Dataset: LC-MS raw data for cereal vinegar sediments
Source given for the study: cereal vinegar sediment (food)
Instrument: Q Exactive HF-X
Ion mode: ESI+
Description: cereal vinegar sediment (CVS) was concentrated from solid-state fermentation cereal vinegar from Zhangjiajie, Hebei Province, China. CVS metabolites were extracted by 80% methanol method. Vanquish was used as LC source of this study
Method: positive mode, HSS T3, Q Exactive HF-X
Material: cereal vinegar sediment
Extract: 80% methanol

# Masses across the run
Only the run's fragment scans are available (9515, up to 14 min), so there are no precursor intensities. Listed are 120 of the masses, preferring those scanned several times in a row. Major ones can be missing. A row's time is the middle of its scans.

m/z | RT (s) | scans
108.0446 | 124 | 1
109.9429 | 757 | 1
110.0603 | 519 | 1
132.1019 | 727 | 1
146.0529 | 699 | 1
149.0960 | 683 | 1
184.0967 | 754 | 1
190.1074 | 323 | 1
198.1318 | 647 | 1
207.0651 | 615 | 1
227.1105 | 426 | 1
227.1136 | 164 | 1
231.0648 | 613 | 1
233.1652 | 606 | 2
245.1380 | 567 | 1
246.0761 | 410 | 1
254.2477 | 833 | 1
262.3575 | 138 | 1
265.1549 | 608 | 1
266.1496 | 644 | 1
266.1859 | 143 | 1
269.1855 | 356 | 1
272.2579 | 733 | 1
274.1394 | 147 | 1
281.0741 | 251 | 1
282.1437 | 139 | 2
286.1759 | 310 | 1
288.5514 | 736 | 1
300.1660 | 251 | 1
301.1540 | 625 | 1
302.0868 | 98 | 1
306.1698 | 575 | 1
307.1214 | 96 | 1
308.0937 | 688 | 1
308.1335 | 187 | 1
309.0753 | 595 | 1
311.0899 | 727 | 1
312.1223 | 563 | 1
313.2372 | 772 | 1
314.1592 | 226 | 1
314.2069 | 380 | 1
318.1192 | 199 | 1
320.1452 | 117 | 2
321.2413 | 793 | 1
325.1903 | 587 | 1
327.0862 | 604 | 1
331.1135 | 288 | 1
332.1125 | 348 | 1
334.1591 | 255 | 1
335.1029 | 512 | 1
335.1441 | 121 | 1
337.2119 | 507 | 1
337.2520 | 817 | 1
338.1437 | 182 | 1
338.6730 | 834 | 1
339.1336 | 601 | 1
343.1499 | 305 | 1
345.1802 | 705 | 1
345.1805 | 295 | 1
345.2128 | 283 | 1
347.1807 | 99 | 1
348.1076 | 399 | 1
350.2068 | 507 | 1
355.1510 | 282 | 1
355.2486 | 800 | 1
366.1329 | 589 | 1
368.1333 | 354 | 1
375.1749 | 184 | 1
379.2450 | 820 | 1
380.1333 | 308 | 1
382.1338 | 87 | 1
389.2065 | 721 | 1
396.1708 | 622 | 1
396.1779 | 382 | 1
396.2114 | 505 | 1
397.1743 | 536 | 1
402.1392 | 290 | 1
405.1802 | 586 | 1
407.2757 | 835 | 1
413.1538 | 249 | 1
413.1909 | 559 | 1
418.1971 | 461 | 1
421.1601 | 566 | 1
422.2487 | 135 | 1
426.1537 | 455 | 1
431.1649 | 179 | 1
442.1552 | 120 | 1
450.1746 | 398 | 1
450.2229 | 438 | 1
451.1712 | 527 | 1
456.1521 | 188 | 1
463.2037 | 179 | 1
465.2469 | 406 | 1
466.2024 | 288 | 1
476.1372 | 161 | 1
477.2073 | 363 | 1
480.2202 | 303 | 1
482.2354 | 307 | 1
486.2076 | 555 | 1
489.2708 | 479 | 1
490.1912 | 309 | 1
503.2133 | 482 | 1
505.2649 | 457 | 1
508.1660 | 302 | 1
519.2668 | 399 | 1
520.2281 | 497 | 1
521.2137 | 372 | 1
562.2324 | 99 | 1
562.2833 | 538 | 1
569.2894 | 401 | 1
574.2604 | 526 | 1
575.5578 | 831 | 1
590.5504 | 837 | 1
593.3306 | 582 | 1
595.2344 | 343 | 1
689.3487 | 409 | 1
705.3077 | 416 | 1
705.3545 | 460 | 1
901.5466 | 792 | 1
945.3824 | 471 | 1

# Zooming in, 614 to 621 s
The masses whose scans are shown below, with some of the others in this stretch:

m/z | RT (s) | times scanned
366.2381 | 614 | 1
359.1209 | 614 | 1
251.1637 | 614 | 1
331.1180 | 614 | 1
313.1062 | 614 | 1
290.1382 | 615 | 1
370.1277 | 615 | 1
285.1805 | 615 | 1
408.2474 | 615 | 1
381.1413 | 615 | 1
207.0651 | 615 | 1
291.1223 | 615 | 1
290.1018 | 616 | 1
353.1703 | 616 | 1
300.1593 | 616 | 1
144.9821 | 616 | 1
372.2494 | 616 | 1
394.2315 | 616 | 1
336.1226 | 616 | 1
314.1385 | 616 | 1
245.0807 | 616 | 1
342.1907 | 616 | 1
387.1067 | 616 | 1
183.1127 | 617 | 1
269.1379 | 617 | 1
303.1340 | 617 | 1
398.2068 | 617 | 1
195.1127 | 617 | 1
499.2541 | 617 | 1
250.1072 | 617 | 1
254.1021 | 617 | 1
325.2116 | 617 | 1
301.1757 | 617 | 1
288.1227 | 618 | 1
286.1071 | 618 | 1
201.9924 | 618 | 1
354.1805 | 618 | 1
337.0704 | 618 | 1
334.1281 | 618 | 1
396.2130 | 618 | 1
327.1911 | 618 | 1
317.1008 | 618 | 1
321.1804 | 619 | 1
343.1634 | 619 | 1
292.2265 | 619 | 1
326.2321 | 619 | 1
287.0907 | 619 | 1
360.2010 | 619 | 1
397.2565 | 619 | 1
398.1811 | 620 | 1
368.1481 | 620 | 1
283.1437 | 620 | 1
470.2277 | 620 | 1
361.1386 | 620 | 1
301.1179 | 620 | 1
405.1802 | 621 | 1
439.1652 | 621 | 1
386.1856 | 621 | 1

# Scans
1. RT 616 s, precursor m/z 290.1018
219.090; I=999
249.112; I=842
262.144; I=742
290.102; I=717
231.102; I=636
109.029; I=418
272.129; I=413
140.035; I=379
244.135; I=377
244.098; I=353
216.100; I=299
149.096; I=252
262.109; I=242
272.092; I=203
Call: Likely formula C15H15NO5 ([M+H]+, ion C15H16NO5+).
Peak formulas, by exact mass:
  109.029: C6H5O2+
  140.035: C6H6NO3+
  149.096: C10H13O+
  219.090: C12H13NO3+•
  231.102: C14H15O3+ (loss of CHNO2)
  244.098: C14H14NO3+ (loss of CH2O2)
  262.109: C14H16NO4+ (loss of CO)
  272.092: C15H14NO4+ (loss of H2O)
  290.102: precursor

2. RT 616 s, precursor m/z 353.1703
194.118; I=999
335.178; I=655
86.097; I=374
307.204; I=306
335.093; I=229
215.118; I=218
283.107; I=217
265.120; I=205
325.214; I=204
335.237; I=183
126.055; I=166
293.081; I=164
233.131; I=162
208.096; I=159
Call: By mass alone: 126.055 C6H8NO2+, 86.097 C5H12N+. Commonly read as 86.097 (leucine or isoleucine immonium), though other structures fit.

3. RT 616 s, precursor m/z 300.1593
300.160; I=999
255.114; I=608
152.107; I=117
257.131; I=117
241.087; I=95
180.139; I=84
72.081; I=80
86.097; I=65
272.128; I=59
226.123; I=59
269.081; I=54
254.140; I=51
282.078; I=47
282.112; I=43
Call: Precursor loses C3H9N to 241.087. By mass alone: 152.107 C9H14NO+, 86.097 C5H12N+, 72.081 C4H10N+.

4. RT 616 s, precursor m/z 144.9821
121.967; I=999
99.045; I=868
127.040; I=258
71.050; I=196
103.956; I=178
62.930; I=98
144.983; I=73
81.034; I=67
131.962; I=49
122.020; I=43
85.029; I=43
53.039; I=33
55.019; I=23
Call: No confident match or formula.

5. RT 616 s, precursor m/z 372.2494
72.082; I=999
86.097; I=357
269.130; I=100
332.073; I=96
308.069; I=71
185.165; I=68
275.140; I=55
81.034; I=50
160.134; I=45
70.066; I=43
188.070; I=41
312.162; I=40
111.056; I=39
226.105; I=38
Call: Best ion formula, uncertain: C18H34N3O5+.
Peak formulas, by exact mass:
  70.066: C4H8N+
  72.082: C4H10N+
  81.034: C5H5O+
  86.097: C5H12N+
  160.134: C8H18NO2+
  185.165: C10H21N2O+

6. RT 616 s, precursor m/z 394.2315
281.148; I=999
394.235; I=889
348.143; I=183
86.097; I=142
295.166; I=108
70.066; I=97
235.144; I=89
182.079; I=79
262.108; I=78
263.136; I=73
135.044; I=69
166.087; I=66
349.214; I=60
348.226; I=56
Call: By mass alone: 86.097 C5H12N+, 70.066 C4H8N+.

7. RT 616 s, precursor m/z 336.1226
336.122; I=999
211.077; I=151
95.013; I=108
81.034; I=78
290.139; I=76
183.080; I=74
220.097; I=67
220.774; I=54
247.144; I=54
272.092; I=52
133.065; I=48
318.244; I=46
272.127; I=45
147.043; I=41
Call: By mass alone: 95.013 C5H3O2+, 81.034 C5H5O+.

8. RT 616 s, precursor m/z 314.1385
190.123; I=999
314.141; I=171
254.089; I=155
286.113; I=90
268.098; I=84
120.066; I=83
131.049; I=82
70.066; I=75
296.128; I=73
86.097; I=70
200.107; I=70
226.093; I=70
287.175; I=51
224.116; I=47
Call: Best ion formula, uncertain: C18H20NO4+.
Peak formulas, by exact mass:
  70.066: C4H8N+
  86.097: C5H12N+
  120.066: C4H10NO3+
  131.049: C9H7O+
  190.123: C12H16NO+
  200.107: C13H14NO+
  268.098: C16H14NO3+ (loss of C2H6O)
  296.128: C18H18NO3+ (loss of H2O)
  314.141: precursor

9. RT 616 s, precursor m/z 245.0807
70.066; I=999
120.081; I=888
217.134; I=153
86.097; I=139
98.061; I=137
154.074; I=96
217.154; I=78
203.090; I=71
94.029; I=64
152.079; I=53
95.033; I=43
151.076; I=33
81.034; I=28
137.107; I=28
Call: By mass alone: 98.061 C5H8NO+, 94.029 C5H4NO+, 86.097 C5H12N+, 70.066 C4H8N+. Commonly read as 70.066 (proline immonium), though other structures fit.

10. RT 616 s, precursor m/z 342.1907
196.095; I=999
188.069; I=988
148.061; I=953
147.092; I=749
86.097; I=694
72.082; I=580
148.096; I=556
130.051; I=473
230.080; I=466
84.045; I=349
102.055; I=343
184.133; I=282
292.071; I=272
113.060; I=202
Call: Likely formula C17H27NO6 ([M+H]+, ion C17H28NO6+).
Peak formulas, by exact mass:
  72.082: C4H10N+
  84.045: C4H6NO+
  86.097: C5H12N+
  102.055: C4H8NO2+
  113.060: C6H9O2+
  130.051: C5H8NO3+
  148.061: C5H10NO4+
  184.133: C10H18NO2+
  230.080: C10H14O6+•

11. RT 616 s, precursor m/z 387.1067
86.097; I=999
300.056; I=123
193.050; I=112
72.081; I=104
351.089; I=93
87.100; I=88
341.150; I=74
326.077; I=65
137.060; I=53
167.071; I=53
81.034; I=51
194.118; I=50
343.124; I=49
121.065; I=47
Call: By mass alone: 86.097 C5H12N+, 81.034 C5H5O+, 72.081 C4H10N+. Commonly read as 86.097 (leucine or isoleucine immonium), though other structures fit.

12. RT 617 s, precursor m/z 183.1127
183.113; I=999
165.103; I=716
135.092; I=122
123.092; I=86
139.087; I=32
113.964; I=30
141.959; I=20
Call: Ion formula C9H15N2O2+; adduct and structure open.
Peak formulas, by exact mass:
  123.092: C7H11N2+ (loss of C2H4O2)
  135.092: C8H11N2+ (loss of CH4O2)
  139.087: C7H11N2O+ (loss of C2H4O)
  165.103: C9H13N2O+ (loss of H2O)
  183.113: precursor

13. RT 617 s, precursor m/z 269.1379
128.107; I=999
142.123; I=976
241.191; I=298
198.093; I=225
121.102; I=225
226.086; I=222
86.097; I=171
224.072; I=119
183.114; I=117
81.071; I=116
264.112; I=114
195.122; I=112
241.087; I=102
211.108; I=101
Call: By mass alone: 128.107 C7H14NO+, 121.102 C9H13+, 86.097 C5H12N+. Commonly read as 86.097 (leucine or isoleucine immonium), though other structures fit.

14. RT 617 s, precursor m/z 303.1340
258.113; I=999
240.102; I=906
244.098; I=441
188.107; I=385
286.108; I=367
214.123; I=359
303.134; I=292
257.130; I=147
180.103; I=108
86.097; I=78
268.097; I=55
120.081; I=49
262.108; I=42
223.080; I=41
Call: Ion formula C16H19N2O4+; adduct and structure open.
Peak formulas, by exact mass:
  86.097: C5H12N+
  120.081: C8H10N+
  180.103: C10H14NO2+
  188.107: C12H14NO+
  214.123: C14H16NO+ (loss of C2H3NO3)
  240.102: C15H14NO2+ (loss of CH5NO2)
  244.098: C14H14NO3+ (loss of C2H5NO)
  257.130: C15H17N2O2+ (loss of CH2O2)
  258.113: C15H16NO3+ (loss of CH3NO)
  262.108: C14H16NO4+ (loss of C2H3N)
  268.097: C16H14NO3+ (loss of H2O + NH3)
  286.108: C16H16NO4+ (loss of NH3)
  303.134: precursor

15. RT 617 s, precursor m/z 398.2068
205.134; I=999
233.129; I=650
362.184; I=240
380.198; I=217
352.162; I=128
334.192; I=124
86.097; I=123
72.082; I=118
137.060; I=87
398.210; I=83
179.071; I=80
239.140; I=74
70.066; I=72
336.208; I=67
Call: Likely formula C22H27N3O4 ([M+H]+, ion C22H28N3O4+).
Peak formulas, by exact mass:
  70.066: C4H8N+
  72.082: C4H10N+
  86.097: C5H12N+
  137.060: C8H9O2+
  179.071: C10H11O3+
  205.134: C12H17N2O+
  233.129: C13H17N2O2+
  239.140: C12H19N2O3+
  334.192: C21H24N3O+ (loss of CH2O2 + H2O)
  336.208: C21H26N3O+ (loss of CH2O3)
  380.198: C22H26N3O3+ (loss of H2O)
  398.210: precursor

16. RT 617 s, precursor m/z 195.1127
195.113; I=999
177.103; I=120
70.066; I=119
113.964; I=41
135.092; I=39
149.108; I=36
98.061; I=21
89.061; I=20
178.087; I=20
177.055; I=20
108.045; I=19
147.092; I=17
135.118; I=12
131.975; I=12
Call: Ion formula C10H15N2O2+; adduct and structure open.
Peak formulas, by exact mass:
  70.066: C4H8N+
  98.061: C5H8NO+ (loss of C5H7NO)
  108.045: C6H6NO+ (loss of C4H9NO)
  135.092: C8H11N2+ (loss of C2H4O2)
  147.092: C9H11N2+ (loss of CH4O2)
  149.108: C9H13N2+ (loss of CH2O2)
  177.103: C10H13N2O+ (loss of H2O)
  178.087: C10H12NO2+ (loss of NH3)
  195.113: precursor
Structure candidates for C10H14N2O2 [M+H]+, most likely first:
  0.14 O=C1C2CCCN2C(=O)C2CCCN12
  0.06 Laccarin, CC(O)=C1C(O)=NC2C1=NCCC2C
  0.80 none of these

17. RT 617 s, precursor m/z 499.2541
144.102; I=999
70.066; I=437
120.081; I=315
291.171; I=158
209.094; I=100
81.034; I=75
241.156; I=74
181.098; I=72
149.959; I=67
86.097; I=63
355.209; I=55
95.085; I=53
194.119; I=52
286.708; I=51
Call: Likely formula C26H34N4O6 ([M+H]+, ion C26H35N4O6+).
Peak formulas, by exact mass:
  70.066: C4H8N+
  81.034: C5H5O+
  86.097: C5H12N+
  95.085: C7H11+
  120.081: C8H10N+
  144.102: C7H14NO2+
  181.098: C9H13N2O2+
  194.119: C11H16NO2+
  209.094: C10H13N2O3+
  241.156: C12H21N2O3+
  291.171: C16H23N2O3+
Structure candidates for C26H34N4O6 [M+H]+, most likely first:
  0.13 CCOC(=O)C1CCCN1C(=O)C(Cc1ccccc1)NC(=O)C1CCCN1C(=O)C1CCC(=O)N1 (in silico)
  0.87 none of these

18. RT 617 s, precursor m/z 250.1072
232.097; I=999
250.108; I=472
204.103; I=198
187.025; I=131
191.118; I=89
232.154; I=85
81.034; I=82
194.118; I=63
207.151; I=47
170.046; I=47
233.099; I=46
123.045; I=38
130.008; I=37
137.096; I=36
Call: Ion formula C13H16NO4+; adduct and structure open.
Peak formulas, by exact mass:
  81.034: C5H5O+
  170.046: C7H8NO4+ (loss of C6H8)
  194.118: C11H16NO2+ (loss of C2O2)
  204.103: C12H14NO2+ (loss of CH2O2)
  232.097: C13H14NO3+ (loss of H2O)
  250.108: precursor

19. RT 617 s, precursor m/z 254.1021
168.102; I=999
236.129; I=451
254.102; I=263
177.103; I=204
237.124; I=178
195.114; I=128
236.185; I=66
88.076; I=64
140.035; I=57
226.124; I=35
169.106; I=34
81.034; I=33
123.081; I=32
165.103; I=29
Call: Ion formula C12H16NO5+; adduct and structure open. Another ion of the same compound would help confirm this.
Peak formulas, by exact mass:
  88.076: C4H10NO+
  140.035: C6H6NO3+
  168.102: C9H14NO2+ (loss of C3H2O3)
  254.102: precursor

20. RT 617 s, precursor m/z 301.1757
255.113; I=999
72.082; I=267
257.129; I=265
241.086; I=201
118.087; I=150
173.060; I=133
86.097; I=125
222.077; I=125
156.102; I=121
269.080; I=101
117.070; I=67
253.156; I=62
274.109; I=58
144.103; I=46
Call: Best ion formula, uncertain: C14H25N2O5+. This spectrum alone may not be enough to confirm it.

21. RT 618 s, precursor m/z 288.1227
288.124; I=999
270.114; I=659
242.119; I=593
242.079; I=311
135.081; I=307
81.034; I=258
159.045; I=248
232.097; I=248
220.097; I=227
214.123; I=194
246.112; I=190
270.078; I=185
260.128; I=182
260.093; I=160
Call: Ion formula C16H18NO4+; adduct and structure open.
Peak formulas, by exact mass:
  81.034: C5H5O+
  135.081: C9H11O+
  159.045: C10H7O2+
  214.123: C14H16NO+ (loss of C2H2O3)
  220.097: C12H14NO3+ (loss of C4H4O)
  232.097: C13H14NO3+ (loss of C3H4O)
  242.119: C15H16NO2+ (loss of CH2O2)
  260.093: C14H14NO4+ (loss of C2H4)
  270.114: C16H16NO3+ (loss of H2O)
  288.124: precursor

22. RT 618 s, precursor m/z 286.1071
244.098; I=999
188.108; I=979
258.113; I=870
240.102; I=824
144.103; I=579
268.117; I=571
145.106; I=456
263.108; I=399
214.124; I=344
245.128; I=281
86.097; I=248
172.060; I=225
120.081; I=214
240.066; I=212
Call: Best ion formula, uncertain: C16H16NO4+. Possibly formed in the source.
Peak formulas, by exact mass:
  120.081: C8H10N+
  188.108: C12H14NO+ (loss of C4H2O3)
  214.124: C14H16NO+ (loss of C2O3)
  240.066: C14H10NO3+ (loss of C2H6O)
  240.102: C15H14NO2+ (loss of CH2O2)
  244.098: C14H14NO3+ (loss of C2H2O)

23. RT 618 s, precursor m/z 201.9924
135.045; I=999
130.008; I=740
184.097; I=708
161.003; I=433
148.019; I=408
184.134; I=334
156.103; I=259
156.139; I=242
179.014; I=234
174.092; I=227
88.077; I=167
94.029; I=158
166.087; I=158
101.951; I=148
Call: By mass alone: 94.029 C5H4NO+.

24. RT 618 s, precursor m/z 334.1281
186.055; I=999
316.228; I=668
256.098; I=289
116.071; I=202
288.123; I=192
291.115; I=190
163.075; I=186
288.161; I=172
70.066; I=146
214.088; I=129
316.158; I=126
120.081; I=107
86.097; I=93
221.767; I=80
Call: Ion formula C17H20NO6+; adduct and structure open.
Peak formulas, by exact mass:
  70.066: C4H8N+
  86.097: C5H12N+
  116.071: C5H10NO2+
  120.081: C8H10N+
  163.075: C10H11O2+
  186.055: C11H8NO2+
  214.088: C13H12NO2+
  256.098: C15H14NO3+ (loss of C2H6O3)

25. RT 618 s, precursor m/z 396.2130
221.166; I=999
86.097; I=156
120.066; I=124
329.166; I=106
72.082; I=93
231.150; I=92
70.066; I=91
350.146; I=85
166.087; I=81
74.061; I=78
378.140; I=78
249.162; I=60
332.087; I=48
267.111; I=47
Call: By mass alone: 166.087 C9H12NO2+, 120.066 C4H10NO3+, 86.097 C5H12N+, 74.061 C3H8NO+, 72.082 C4H10N+, 70.066 C4H8N+. Commonly read as 86.097 (leucine or isoleucine immonium), though other structures fit. Candidate ion formulas, none certain: C19H30N3O6+, score 0.42.

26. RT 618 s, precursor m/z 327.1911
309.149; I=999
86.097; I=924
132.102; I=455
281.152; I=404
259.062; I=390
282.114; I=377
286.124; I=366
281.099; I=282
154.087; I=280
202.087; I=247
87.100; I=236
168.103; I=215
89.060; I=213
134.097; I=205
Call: Precursor loses C2H6O to 281.152. By mass alone: 154.087 C8H12NO2+, 134.097 C9H12N+, 132.102 C6H14NO2+, 89.060 C4H9O2+, 86.097 C5H12N+. Commonly read as 89.060 (polyethylene glycol unit), 86.097 (leucine or isoleucine immonium), though other structures fit.

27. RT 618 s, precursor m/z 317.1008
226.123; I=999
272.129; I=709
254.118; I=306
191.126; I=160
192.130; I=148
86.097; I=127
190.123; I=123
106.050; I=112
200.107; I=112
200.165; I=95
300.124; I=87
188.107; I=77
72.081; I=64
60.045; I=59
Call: By mass alone: 106.050 C3H8NO3+, 86.097 C5H12N+, 72.081 C4H10N+, 60.045 C2H6NO+.

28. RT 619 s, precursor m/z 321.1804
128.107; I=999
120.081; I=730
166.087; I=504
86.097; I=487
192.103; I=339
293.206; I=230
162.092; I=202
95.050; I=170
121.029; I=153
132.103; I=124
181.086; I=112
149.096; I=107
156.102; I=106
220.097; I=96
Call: Likely formula C17H24N2O4 ([M+H]+, ion C17H25N2O4+). Class: Carboxylic acids and derivatives.
Peak formulas, by exact mass:
  86.097: C5H12N+
  95.050: C6H7O+
  120.081: C8H10N+
  121.029: C7H5O2+
  128.107: C7H14NO+
  132.103: C6H14NO2+
  149.096: C10H13O+
  156.102: C8H14NO2+
  162.092: C10H12NO+
  166.087: C9H12NO2+
  192.103: C11H14NO2+
  220.097: C12H14NO3+
Structure candidates for C17H24N2O4 [M+H]+, most likely first:
  0.15 CC(=O)NC(CC(C)C)C(=O)NC(Cc1ccccc1)C(=O)O
  0.12 CC(=O)NC(Cc1ccccc1)C(=O)NC(CC(C)C)C(=O)O
  0.73 none of these

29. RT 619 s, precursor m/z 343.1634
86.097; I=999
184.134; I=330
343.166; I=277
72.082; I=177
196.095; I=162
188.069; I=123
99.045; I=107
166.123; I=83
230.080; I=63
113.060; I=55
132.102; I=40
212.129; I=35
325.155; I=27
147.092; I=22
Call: Elutes with scan 28, and together they fit one molecule, C17H24N2O4, as [M+H]+ there and [M+Na]+ here. The ion is then C17H24N2NaO4+.
Peak formulas, by exact mass:
  72.082: C4H10N+
  86.097: C5H12N+
  99.045: C5H7O2+
  113.060: C6H9O2+
  166.123: C10H16NO+
  184.134: C10H18NO2+
  188.069: C9H11NNaO2+
  196.095: C8H15NNaO3+
  230.080: C11H13NNaO3+
  343.166: precursor

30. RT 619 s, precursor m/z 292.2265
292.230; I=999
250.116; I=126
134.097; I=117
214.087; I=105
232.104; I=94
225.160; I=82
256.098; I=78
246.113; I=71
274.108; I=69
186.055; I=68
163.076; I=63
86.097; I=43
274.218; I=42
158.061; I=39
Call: Precursor loses H2O to 274.218. By mass alone: 134.097 C9H12N+, 86.097 C5H12N+. Commonly read as 86.097 (leucine or isoleucine immonium), though other structures fit.

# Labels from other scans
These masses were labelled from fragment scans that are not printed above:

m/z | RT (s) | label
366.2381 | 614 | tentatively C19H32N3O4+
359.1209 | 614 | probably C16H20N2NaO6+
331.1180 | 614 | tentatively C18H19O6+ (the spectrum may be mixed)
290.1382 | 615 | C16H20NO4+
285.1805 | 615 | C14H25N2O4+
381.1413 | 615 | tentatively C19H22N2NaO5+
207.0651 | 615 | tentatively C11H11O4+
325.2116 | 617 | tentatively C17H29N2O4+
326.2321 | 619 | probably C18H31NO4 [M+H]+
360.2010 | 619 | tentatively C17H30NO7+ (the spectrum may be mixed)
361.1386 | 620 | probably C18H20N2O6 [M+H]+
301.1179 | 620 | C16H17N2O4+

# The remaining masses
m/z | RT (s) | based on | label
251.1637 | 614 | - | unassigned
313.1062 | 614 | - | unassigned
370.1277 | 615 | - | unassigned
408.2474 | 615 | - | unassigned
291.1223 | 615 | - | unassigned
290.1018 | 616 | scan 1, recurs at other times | probably C15H15NO5 [M+H]+ (perhaps background, or a peak's tail)
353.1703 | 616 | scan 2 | unassigned
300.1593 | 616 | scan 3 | unassigned
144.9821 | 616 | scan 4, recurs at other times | unassigned (perhaps background, or a peak's tail)
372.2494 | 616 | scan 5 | tentatively C18H34N3O5+
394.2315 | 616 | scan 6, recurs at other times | unassigned (perhaps background, or a peak's tail)
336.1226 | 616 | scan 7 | unassigned
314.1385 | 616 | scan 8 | tentatively C18H20NO4+
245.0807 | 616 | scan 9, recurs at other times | unassigned (perhaps background, or a peak's tail)
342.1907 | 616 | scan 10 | probably C17H27NO6 [M+H]+
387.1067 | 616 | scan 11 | unassigned
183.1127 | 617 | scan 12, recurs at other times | C9H15N2O2+ (perhaps background, or a peak's tail)
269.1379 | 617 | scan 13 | unassigned
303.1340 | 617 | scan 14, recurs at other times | C16H19N2O4+ (perhaps background, or a peak's tail)
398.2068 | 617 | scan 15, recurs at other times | probably C22H27N3O4 [M+H]+ (perhaps background, or a peak's tail)
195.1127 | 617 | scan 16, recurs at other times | C10H15N2O2+ (perhaps background, or a peak's tail)
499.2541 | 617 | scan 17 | probably C26H34N4O6 [M+H]+
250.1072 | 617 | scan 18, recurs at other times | C13H16NO4+ (perhaps background, or a peak's tail)
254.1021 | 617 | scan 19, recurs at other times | probably C12H16NO5+ (perhaps background, or a peak's tail)
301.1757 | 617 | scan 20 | tentatively C14H25N2O5+
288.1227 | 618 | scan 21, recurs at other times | C16H18NO4+ (perhaps background, or a peak's tail)
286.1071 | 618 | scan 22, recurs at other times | tentatively C16H16NO4+ (perhaps background, or a peak's tail)
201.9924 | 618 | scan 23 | unassigned
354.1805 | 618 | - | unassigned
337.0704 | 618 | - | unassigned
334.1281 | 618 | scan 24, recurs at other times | C17H20NO6+ (perhaps background, or a peak's tail)
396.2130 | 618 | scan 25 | unassigned
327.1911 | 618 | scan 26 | unassigned
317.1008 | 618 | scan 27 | unassigned
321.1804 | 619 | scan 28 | probably C17H24N2O4 [M+H]+
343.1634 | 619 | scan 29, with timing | probably [M+Na]+ of the molecule that gives 321.1804 (C17H24N2O4)
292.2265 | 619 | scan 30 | unassigned
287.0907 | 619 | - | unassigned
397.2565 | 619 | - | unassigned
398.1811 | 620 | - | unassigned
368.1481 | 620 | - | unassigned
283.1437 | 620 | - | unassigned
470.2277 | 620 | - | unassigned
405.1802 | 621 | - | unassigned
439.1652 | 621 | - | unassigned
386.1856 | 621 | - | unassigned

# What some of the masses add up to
- At 619 s, 2 masses probably come from one molecule, C17H24N2O4: 321.1804 [M+H]+ and 343.1634 [M+Na]+.